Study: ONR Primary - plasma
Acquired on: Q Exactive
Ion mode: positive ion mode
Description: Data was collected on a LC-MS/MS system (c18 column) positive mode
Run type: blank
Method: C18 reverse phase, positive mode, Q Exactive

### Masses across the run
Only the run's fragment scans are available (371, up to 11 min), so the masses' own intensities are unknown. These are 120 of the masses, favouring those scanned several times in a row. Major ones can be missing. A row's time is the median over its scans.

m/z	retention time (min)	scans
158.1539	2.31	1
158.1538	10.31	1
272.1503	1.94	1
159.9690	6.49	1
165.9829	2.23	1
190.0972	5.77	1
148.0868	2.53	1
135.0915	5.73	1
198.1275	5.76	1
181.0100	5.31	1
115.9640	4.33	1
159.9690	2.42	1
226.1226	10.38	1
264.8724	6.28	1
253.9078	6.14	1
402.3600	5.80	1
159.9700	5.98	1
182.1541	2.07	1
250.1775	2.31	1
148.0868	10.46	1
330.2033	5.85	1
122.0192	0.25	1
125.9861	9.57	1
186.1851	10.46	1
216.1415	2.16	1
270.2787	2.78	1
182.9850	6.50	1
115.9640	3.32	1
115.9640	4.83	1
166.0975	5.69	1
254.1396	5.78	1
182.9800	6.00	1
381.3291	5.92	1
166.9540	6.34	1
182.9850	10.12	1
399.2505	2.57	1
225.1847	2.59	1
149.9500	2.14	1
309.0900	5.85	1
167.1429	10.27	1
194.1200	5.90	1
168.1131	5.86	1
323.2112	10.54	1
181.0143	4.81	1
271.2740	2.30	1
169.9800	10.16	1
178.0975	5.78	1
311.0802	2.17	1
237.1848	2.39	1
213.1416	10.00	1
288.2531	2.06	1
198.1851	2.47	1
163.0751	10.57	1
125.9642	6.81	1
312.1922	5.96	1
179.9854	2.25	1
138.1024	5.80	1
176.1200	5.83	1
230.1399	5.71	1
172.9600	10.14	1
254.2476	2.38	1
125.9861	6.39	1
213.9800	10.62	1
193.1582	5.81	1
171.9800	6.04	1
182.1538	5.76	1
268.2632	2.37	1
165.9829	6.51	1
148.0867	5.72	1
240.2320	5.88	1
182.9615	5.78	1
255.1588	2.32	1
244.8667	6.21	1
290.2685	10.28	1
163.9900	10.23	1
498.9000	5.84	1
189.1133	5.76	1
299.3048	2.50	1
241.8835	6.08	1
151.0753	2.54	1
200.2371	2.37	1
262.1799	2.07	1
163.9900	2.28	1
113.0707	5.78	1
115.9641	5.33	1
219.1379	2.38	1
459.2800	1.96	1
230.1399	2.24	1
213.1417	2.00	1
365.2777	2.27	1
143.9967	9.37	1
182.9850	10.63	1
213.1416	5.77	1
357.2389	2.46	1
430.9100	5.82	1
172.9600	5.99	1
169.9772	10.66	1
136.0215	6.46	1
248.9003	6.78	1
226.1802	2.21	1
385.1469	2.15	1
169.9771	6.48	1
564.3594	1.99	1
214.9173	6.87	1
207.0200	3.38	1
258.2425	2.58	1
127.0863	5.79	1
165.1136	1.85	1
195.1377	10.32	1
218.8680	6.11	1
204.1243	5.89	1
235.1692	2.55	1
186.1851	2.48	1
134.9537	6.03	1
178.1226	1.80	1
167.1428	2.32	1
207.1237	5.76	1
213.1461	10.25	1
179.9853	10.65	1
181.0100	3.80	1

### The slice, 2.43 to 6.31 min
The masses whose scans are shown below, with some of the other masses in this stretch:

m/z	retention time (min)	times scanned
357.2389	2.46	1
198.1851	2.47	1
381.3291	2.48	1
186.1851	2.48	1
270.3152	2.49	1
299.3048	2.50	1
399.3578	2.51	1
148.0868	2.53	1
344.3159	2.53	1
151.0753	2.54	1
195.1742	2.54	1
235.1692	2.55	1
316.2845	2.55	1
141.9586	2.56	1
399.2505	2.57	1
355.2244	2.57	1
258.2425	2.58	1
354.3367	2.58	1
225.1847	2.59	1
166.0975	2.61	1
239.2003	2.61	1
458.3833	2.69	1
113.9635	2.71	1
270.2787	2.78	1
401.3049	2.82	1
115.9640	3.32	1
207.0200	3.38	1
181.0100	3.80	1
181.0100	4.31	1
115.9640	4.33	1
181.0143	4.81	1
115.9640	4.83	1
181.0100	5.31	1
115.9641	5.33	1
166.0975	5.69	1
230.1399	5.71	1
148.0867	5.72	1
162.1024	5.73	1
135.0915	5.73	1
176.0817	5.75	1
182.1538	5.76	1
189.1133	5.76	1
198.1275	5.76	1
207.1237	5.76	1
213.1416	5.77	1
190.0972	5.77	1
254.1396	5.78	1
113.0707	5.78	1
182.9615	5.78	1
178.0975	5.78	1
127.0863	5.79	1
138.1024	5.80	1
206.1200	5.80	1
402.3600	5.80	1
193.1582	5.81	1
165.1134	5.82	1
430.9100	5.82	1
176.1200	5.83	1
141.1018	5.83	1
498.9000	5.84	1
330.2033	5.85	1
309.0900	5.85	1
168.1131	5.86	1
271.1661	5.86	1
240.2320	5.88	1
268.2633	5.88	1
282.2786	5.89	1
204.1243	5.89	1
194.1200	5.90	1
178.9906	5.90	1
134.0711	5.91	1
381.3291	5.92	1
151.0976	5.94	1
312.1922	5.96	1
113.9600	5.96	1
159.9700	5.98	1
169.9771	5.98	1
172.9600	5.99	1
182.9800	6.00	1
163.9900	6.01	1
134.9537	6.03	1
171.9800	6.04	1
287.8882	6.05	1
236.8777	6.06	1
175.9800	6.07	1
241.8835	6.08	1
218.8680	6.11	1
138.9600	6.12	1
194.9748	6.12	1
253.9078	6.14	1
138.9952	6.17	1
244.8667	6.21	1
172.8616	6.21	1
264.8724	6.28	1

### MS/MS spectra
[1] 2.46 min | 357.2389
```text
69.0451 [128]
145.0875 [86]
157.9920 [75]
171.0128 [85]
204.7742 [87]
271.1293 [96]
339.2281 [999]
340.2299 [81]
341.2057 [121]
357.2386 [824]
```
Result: Losses from the precursor: H2O to 339.2281. Formula candidates: C18H33N2O5+ 0.67. The first would be C18H32N2O5 as [M+H]+. If C18H33N2O5+: peaks explained: 341.2057 C17H29N2O5+, 339.2281 C18H31N2O4+, 271.1293 C12H19N2O5+, 69.0451 C3H5N2+.

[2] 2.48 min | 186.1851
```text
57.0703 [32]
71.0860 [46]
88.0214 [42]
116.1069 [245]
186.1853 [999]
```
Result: Ion C11H24NO+, likely [M+H]+ of C11H23NO; structure open. Estimated probability 0.99.
Fragment ions: 57.0703 C4H9+; 71.0860 C5H11+; 116.1069 C6H14NO+ (C5H10 lost); 186.1853 C11H24NO+ precursor
Structure candidates for C11H23NO [M+H]+, most likely first: 3-methyl-N-(2-methylbutyl)pentanamide, CCC(C)CNC(=O)CC(C)CC 0.12; CCC(C)CNC(=O)C(C)C(C)C (in silico) 0.09; N-[(2S)-2-methylbutyl]hexanamide, CCCCCC(=O)NCC(C)CC 0.06; CCCCCNC(=O)CC(C)CC (in silico) 0.03; other 0.70

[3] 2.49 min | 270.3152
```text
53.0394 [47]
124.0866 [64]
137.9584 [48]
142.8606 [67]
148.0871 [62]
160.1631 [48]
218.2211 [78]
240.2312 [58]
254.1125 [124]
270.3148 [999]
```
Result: Tentative composition C18H40N+.

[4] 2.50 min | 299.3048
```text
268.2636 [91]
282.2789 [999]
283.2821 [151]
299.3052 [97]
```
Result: [M+H]+ of C18H38N2O; a weak lead is N-(2-aminoethyl)hexadecanamide, CCCCCCCCCCCCCCCC(=O)NCCN or something close to it. Estimated probability 0.59.
Fragment ions: 268.2636 C17H34NO+ (CH5N lost); 282.2789 C18H36NO+ (NH3 lost); 299.3052 C18H39N2O+ precursor

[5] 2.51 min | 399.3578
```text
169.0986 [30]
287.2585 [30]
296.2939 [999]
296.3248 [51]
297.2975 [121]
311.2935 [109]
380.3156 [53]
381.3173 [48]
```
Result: Ion C23H47N2O3+, likely [M+H]+ of C23H46N2O3; structure open. Estimated probability 0.90.
Fragment ions: 296.2939 C19H38NO+; 311.2935 C20H39O2+ (C3H8N2O lost)
Structure candidates for C23H46N2O3 [M+H]+, most likely first: pendecamaine, CCCCCCCCCCCCCCCC(=O)NCCC[N+](C)(C)CC(=O)[O-] 0.41; other 0.59

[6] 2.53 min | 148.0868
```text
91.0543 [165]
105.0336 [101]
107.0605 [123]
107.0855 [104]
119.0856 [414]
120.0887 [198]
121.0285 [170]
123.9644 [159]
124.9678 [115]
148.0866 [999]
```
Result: Tentative composition C8H10N3+. This ion alone may not settle the call.

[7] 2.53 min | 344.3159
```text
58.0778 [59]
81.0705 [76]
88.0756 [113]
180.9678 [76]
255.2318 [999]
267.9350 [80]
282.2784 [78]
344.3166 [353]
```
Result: Composition C20H42NO3+; not identified further. Estimated probability 0.99.
Fragment ions: 81.0705 C6H9+; 88.0756 C4H10NO+; 255.2318 C16H31O2+ (C4H11NO lost); 282.2784 C18H36NO+ (C2H6O2 lost); 344.3166 C20H42NO3+ precursor

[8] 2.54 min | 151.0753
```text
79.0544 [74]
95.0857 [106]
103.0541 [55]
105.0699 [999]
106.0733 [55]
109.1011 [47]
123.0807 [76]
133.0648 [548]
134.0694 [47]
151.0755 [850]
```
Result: Ion C9H11O2+, likely [M+H]+ of C9H10O2; structure open. Estimated probability 0.93.
Fragment ions: 79.0544 C6H7+ (C3H4O2 lost); 95.0857 C7H11+ (C2O2 lost); 103.0541 C8H7+ (CH4O2 lost); 105.0699 C8H9+ (CH2O2 lost); 123.0807 C8H11O+ (CO lost); 133.0648 C9H9O+ (H2O lost); 151.0755 C9H11O2+ precursor
Structure candidates for C9H10O2 [M+H]+, most likely first: Hydrocinnamic acid, O=C(O)CCc1ccccc1 0.21; 3-methyl-4,5-dihydro-3H-2-benzofuran-1-one, CC1OC(=O)C2=C1CCC=C2 0.04; CC(=O)c1cc(C)ccc1O 0.03; other 0.72

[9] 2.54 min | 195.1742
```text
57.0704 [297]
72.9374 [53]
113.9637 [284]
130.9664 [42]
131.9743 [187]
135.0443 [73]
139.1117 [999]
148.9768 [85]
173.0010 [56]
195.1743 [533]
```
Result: Ion C13H23O+, likely [M+H]+ of C13H22O; structure open. Estimated probability 0.95.
Fragment ions: 57.0704 C4H9+; 139.1117 C9H15O+ (C4H8 lost); 195.1743 C13H23O+ precursor

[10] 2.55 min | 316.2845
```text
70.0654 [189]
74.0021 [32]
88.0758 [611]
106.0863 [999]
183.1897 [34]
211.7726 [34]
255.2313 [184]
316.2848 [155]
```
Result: [M+H]+ of C18H37NO3; probably N,N-bis(2-hydroxyethyl)tetradecanamide, CCCCCCCCCCCCCC(=O)N(CCO)CCO or a near isomer. Estimated probability 0.73. Likely class: Fatty Acyls.
Fragment ions: 70.0654 C4H8N+; 88.0758 C4H10NO+; 106.0863 C4H12NO2+; 255.2313 C16H31O2+ (C2H7NO lost); 316.2848 C18H38NO3+ precursor

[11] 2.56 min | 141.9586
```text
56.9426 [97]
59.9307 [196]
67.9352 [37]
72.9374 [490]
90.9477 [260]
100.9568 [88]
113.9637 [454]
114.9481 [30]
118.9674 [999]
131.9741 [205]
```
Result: Likely inorganic or metal-containing ion. Estimated probability 0.80.

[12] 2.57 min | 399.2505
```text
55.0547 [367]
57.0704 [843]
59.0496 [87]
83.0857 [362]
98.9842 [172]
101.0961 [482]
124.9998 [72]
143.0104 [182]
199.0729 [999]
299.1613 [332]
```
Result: [M+H]+ of C18H39O7P: Tri(butoxyethyl)phosphate, CCCCOCCOP(=O)(OCCOCCCC)OCCOCCCC, or an isomer much like it. Estimated probability 0.96.
Fragment ions: 55.0547 C4H7+; 57.0704 C4H9+; 59.0496 C3H7O+; 83.0857 C6H11+; 98.9842 H4O4P+; 101.0961 C6H13O+; 124.9998 C2H6O4P+; 143.0104 C2H8O5P+; 199.0729 C6H16O5P+; 299.1613 C12H28O6P+
Structure candidates for C18H39O7P [M+H]+, most likely first: Tri(butoxyethyl)phosphate, CCCCOCCOP(=O)(OCCOCCCC)OCCOCCCC 0.48; other 0.52

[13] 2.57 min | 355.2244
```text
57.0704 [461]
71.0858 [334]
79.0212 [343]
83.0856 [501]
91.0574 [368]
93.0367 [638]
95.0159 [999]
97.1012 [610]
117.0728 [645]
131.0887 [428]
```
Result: Tentative composition C16H36O6P+. This spectrum alone may not be enough to confirm it. Much of the strong signal is not assigned to this ion.

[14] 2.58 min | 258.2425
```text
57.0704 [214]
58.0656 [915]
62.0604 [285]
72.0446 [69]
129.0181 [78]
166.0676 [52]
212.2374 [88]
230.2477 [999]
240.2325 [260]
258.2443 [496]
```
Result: Ion C15H32NO2+, likely [M+H]+ of C15H31NO2; structure open. Estimated probability 0.89.
Fragment ions: 57.0704 C4H9+; 58.0656 C3H8N+; 62.0604 C2H8NO+; 72.0446 C3H6NO+; 212.2374 C14H30N+ (CH2O2 lost); 230.2477 C14H32NO+ (CO lost); 240.2325 C15H30NO+ (H2O lost); 258.2443 C15H32NO2+ precursor
Structure candidates for C15H31NO2 [M+H]+, most likely first: CCCCCCCCCCCCN(C=O)CCO (in silico) 0.20; other 0.80

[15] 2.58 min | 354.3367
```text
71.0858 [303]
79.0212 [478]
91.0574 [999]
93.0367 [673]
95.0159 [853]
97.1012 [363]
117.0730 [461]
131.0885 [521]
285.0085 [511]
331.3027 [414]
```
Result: Unassigned.

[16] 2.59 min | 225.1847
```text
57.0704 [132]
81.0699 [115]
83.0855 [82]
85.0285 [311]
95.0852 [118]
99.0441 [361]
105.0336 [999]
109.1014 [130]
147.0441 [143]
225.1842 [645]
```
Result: Composition C14H25O2+; not identified further. Estimated probability 0.95.
Fragment ions: 57.0704 C4H9+; 81.0699 C6H9+; 83.0855 C6H11+; 85.0285 C4H5O2+; 95.0852 C7H11+; 99.0441 C5H7O2+; 109.1014 C8H13+; 225.1842 C14H25O2+ precursor

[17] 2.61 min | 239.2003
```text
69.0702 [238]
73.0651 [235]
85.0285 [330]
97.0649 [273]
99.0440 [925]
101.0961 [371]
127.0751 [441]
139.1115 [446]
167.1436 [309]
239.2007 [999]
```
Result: Composition C15H27O2+; not identified further. Estimated probability 1.00.
Fragment ions: 69.0702 C5H9+; 73.0651 C4H9O+; 85.0285 C4H5O2+; 97.0649 C6H9O+; 99.0440 C5H7O2+; 101.0961 C6H13O+; 127.0751 C7H11O2+; 139.1115 C9H15O+; 167.1436 C11H19O+ (C4H8O lost); 239.2007 C15H27O2+ precursor

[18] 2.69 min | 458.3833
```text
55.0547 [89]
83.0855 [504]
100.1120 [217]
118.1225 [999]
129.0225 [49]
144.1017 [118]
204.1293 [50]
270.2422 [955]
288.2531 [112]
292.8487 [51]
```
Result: Composition C26H52NO5+; not identified further. Estimated probability 1.00.
Fragment ions: 55.0547 C4H7+; 83.0855 C6H11+; 100.1120 C6H14N+; 118.1225 C6H16NO+; 144.1017 C7H14NO2+; 270.2422 C16H32NO2+; 288.2531 C16H34NO3+

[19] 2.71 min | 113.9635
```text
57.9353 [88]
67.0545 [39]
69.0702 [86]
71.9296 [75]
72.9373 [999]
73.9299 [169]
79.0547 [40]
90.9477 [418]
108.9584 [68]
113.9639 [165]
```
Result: Probably not a sample metabolite as such: iron adduct ion, FeC2H4NO+. Estimated probability 0.97.

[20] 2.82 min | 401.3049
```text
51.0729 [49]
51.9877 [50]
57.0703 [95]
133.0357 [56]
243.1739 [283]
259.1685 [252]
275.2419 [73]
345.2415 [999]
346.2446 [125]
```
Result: Ion C26H41O3+, likely [M+H]+ of C26H40O3; structure open. Estimated probability 0.85.
Fragment ions: 57.0703 C4H9+; 243.1739 C17H23O+; 259.1685 C17H23O2+; 345.2415 C22H33O3+ (C4H8 lost)

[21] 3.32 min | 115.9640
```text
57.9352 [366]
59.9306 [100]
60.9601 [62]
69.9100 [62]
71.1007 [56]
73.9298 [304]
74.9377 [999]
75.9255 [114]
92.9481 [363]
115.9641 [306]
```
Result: Likely inorganic or metal-containing ion. Estimated probability 0.80.

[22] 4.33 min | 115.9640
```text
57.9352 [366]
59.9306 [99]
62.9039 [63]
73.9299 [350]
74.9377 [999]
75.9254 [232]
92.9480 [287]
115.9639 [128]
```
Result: Likely inorganic or metal-containing ion. Estimated probability 0.80.

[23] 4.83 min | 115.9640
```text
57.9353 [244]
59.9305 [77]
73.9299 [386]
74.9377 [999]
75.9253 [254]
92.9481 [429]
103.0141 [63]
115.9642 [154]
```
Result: Likely inorganic or metal-containing ion. Estimated probability 0.80.

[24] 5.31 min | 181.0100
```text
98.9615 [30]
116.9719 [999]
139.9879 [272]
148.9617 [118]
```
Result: Likely inorganic or metal-containing ion. Estimated probability 0.80.

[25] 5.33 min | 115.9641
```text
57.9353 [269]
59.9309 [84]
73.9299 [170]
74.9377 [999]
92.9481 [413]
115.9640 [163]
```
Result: Likely inorganic or metal-containing ion. Estimated probability 0.80.

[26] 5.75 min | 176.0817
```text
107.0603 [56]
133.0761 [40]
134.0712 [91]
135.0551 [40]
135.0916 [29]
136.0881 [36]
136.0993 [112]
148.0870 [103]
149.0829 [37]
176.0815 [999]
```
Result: Composition C9H10N3O+; not identified further. Estimated probability 0.91.
Fragment ions: 107.0603 C6H7N2+ (C3H3NO lost); 133.0761 C8H9N2+ (HNCO lost); 134.0712 C7H8N3+ (C2H2O lost); 135.0551 C7H7N2O+ (C2H3N lost); 148.0870 C8H10N3+ (CO lost); 176.0815 C9H10N3O+ precursor

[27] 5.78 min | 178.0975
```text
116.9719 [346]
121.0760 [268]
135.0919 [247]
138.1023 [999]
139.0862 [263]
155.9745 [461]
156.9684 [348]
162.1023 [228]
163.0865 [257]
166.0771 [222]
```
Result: Ion C9H12N3O+, likely [M+H]+ of C9H11N3O; structure open. Estimated probability 0.80.
Fragment ions: 121.0760 C7H9N2+ (C2H3NO lost); 135.0919 C8H11N2+ (HNCO lost); 139.0862 C7H11N2O+ (C2HN lost)

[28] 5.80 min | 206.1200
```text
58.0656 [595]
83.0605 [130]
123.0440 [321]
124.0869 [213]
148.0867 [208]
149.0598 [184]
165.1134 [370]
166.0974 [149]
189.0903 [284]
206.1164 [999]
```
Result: Unassigned.

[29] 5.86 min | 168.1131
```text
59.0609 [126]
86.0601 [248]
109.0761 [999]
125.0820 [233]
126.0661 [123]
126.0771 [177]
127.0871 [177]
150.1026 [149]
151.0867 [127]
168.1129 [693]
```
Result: Ion C8H14N3O+, likely [M+H]+ of C8H13N3O; structure open. Estimated probability 0.85.
Fragment ions: 59.0609 C2H7N2+; 86.0601 C4H8NO+ (C4H6N2 lost); 109.0761 C6H9N2+ (C2H5NO lost); 126.0661 C5H8N3O+ (C3H6 lost); 127.0871 C6H11N2O+ (C2H3N lost); 150.1026 C8H12N3+ (H2O lost); 151.0867 C8H11N2O+ (NH3 lost); 168.1129 C8H14N3O+ precursor

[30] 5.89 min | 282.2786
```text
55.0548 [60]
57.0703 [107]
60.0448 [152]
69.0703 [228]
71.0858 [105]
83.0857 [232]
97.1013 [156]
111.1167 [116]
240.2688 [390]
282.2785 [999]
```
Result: Composition C18H36NO+; not identified further. Estimated probability 1.00.
Fragment ions: 55.0548 C4H7+; 57.0703 C4H9+; 60.0448 C2H6NO+; 69.0703 C5H9+; 71.0858 C5H11+; 83.0857 C6H11+; 97.1013 C7H13+; 111.1167 C8H15+; 240.2688 C16H34N+ (C2H2O lost); 282.2785 C18H36NO+ precursor
Structure candidates, most likely first: N-[(E)-hexadec-2-enyl]acetamide, CCCCCCCCCCCCCC=CCNC(C)=O as [M+H]+ 0.44; N-[(2S,3R)-3-hydroxyhexadecan-2-yl]acetamide, CCCCCCCCCCCCCC(O)C(C)NC(C)=O as [M+H-H2O]+ 0.08; other 0.48

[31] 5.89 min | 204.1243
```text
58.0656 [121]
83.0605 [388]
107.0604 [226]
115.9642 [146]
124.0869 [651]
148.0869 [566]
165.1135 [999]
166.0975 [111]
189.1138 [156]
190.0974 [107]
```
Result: Tentative composition C10H14N5+. Estimated probability 0.58.
Fragment ions: 58.0656 C3H8N+; 83.0605 C4H7N2+; 107.0604 C6H7N2+ (C4H7N3 lost); 124.0869 C6H10N3+ (C4H4N2 lost); 148.0869 C8H10N3+ (C2H4N2 lost); 165.1135 C8H13N4+ (C2HN lost)

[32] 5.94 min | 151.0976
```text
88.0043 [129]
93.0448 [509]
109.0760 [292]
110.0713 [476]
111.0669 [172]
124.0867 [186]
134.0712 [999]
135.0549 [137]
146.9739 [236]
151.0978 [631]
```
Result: Composition C7H11N4+; not identified further. Estimated probability 0.99.
Fragment ions: 93.0448 C5H5N2+ (C2H6N2 lost); 109.0760 C6H9N2+ (CH2N2 lost); 110.0713 C5H8N3+ (C2H3N lost); 111.0669 C4H7N4+ (C3H4 lost); 124.0867 C6H10N3+ (HCN lost); 134.0712 C7H8N3+ (NH3 lost); 151.0978 C7H11N4+ precursor

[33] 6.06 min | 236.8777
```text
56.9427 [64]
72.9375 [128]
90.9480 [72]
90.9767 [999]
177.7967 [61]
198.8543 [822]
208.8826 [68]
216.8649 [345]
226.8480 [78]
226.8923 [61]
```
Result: Likely inorganic or metal-containing ion. Estimated probability 0.80.

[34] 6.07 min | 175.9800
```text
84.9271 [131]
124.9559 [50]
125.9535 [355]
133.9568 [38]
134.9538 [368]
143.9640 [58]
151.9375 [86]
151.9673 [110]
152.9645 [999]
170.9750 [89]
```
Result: Likely inorganic or metal-containing ion. Estimated probability 0.80.

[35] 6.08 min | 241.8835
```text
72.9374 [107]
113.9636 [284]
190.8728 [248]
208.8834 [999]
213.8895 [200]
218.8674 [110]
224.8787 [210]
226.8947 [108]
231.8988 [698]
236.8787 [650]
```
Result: Likely inorganic or metal-containing ion. Estimated probability 0.80.

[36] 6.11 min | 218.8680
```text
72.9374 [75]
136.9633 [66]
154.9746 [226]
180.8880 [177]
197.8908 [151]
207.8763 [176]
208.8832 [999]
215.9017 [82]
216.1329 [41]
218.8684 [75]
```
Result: Likely inorganic or metal-containing ion. Estimated probability 0.80.

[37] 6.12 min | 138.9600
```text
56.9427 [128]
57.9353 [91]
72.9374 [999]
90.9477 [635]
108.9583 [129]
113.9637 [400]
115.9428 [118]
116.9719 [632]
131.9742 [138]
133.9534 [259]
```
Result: Likely inorganic or metal-containing ion. Estimated probability 0.80.

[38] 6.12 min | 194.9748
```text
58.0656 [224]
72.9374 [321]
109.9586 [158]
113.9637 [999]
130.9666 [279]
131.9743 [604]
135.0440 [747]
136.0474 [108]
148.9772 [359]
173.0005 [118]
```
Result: Likely inorganic or metal-containing ion. Estimated probability 0.80.

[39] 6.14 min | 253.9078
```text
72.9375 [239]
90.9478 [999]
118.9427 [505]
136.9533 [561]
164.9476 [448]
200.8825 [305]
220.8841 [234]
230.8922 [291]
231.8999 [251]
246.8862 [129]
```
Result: Likely inorganic or metal-containing ion. Estimated probability 0.65.

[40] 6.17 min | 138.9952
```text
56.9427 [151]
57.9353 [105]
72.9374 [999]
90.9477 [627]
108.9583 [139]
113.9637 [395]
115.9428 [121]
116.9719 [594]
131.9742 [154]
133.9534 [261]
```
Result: Likely inorganic or metal-containing ion. Estimated probability 0.80.

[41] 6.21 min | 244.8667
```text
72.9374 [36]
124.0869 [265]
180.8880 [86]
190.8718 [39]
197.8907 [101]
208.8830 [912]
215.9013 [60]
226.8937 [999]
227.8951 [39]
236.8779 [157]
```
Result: Likely inorganic or metal-containing ion. Estimated probability 0.80.

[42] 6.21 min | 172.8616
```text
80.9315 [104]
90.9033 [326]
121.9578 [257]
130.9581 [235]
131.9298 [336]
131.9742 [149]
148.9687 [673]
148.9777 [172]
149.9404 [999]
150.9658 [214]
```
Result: Likely inorganic or metal-containing ion. Estimated probability 0.80.

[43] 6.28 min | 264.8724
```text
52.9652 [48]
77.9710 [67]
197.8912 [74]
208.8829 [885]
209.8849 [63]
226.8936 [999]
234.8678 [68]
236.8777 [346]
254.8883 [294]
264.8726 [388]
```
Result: Likely inorganic or metal-containing ion. Estimated probability 0.80.

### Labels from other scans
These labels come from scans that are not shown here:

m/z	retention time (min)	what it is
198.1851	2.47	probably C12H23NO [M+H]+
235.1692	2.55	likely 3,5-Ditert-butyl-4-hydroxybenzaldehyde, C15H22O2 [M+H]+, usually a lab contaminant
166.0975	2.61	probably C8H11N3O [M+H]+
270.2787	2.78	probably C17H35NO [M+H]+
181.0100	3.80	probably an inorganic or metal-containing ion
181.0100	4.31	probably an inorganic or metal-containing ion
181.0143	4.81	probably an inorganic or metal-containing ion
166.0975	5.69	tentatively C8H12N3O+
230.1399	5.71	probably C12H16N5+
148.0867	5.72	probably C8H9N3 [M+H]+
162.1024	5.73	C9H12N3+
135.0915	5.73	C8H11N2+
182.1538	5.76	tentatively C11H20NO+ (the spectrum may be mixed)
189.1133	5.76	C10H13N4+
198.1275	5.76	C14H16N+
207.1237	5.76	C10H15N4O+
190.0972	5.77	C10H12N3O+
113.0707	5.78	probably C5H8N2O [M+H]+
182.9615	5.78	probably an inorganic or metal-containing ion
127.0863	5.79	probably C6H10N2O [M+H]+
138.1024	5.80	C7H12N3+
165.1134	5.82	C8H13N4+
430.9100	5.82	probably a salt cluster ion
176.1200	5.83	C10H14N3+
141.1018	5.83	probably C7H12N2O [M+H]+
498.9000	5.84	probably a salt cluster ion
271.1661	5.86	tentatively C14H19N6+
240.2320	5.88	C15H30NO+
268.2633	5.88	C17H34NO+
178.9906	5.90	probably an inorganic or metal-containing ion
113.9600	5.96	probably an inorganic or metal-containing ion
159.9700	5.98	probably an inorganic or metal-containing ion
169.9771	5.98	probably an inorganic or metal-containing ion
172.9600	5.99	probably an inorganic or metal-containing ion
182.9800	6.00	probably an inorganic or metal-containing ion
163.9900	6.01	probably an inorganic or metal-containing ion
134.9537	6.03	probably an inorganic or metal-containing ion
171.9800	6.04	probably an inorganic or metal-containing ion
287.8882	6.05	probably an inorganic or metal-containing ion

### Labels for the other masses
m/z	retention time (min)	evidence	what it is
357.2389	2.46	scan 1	no label
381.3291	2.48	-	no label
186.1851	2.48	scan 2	probably C11H23NO [M+H]+
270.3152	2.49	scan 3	tentatively C18H40N+
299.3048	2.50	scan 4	tentatively N-(2-aminoethyl)hexadecanamide or an isomer, C18H38N2O [M+H]+, usually a lab contaminant
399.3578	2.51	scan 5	probably C23H46N2O3 [M+H]+
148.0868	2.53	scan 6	tentatively C8H10N3+
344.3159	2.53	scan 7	C20H42NO3+
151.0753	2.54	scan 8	probably C9H10O2 [M+H]+
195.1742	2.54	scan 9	probably C13H22O [M+H]+
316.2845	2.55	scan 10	likely N,N-bis(2-hydroxyethyl)tetradecanamide or an isomer, C18H37NO3 [M+H]+, usually a lab contaminant
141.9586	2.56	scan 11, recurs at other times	probably an inorganic or metal-containing ion (perhaps background, or a peak's tail)
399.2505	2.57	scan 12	Tri(butoxyethyl)phosphate or an isomer, C18H39O7P [M+H]+, usually a lab contaminant
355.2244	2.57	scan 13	tentatively C16H36O6P+ (the spectrum may be mixed)
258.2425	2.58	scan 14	probably C15H31NO2 [M+H]+
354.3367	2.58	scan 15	no label
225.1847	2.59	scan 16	C14H25O2+
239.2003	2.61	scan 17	C15H27O2+
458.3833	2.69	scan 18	C26H52NO5+
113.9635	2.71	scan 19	probably an iron adduct ion
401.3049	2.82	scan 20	probably C26H40O3 [M+H]+
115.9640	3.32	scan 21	probably an inorganic or metal-containing ion
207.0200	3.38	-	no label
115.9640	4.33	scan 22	probably an inorganic or metal-containing ion
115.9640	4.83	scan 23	probably an inorganic or metal-containing ion
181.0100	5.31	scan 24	probably an inorganic or metal-containing ion
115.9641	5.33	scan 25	probably an inorganic or metal-containing ion
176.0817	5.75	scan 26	C9H10N3O+
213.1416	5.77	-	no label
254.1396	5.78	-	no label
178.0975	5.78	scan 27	probably C9H11N3O [M+H]+
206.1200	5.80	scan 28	no label
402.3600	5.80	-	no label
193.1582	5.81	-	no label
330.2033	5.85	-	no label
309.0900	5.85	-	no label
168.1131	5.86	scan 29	probably C8H13N3O [M+H]+
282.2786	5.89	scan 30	C18H36NO+
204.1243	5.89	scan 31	tentatively C10H14N5+
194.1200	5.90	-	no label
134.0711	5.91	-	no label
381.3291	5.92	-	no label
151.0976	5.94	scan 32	C7H11N4+
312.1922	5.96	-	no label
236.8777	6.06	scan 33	probably an inorganic or metal-containing ion
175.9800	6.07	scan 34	probably an inorganic or metal-containing ion
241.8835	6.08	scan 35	probably an inorganic or metal-containing ion
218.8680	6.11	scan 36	probably an inorganic or metal-containing ion
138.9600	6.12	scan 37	probably an inorganic or metal-containing ion
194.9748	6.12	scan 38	probably an inorganic or metal-containing ion
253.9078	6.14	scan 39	probably an inorganic or metal-containing ion
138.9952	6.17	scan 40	probably an inorganic or metal-containing ion
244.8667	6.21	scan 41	probably an inorganic or metal-containing ion
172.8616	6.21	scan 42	probably an inorganic or metal-containing ion
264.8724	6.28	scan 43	probably an inorganic or metal-containing ion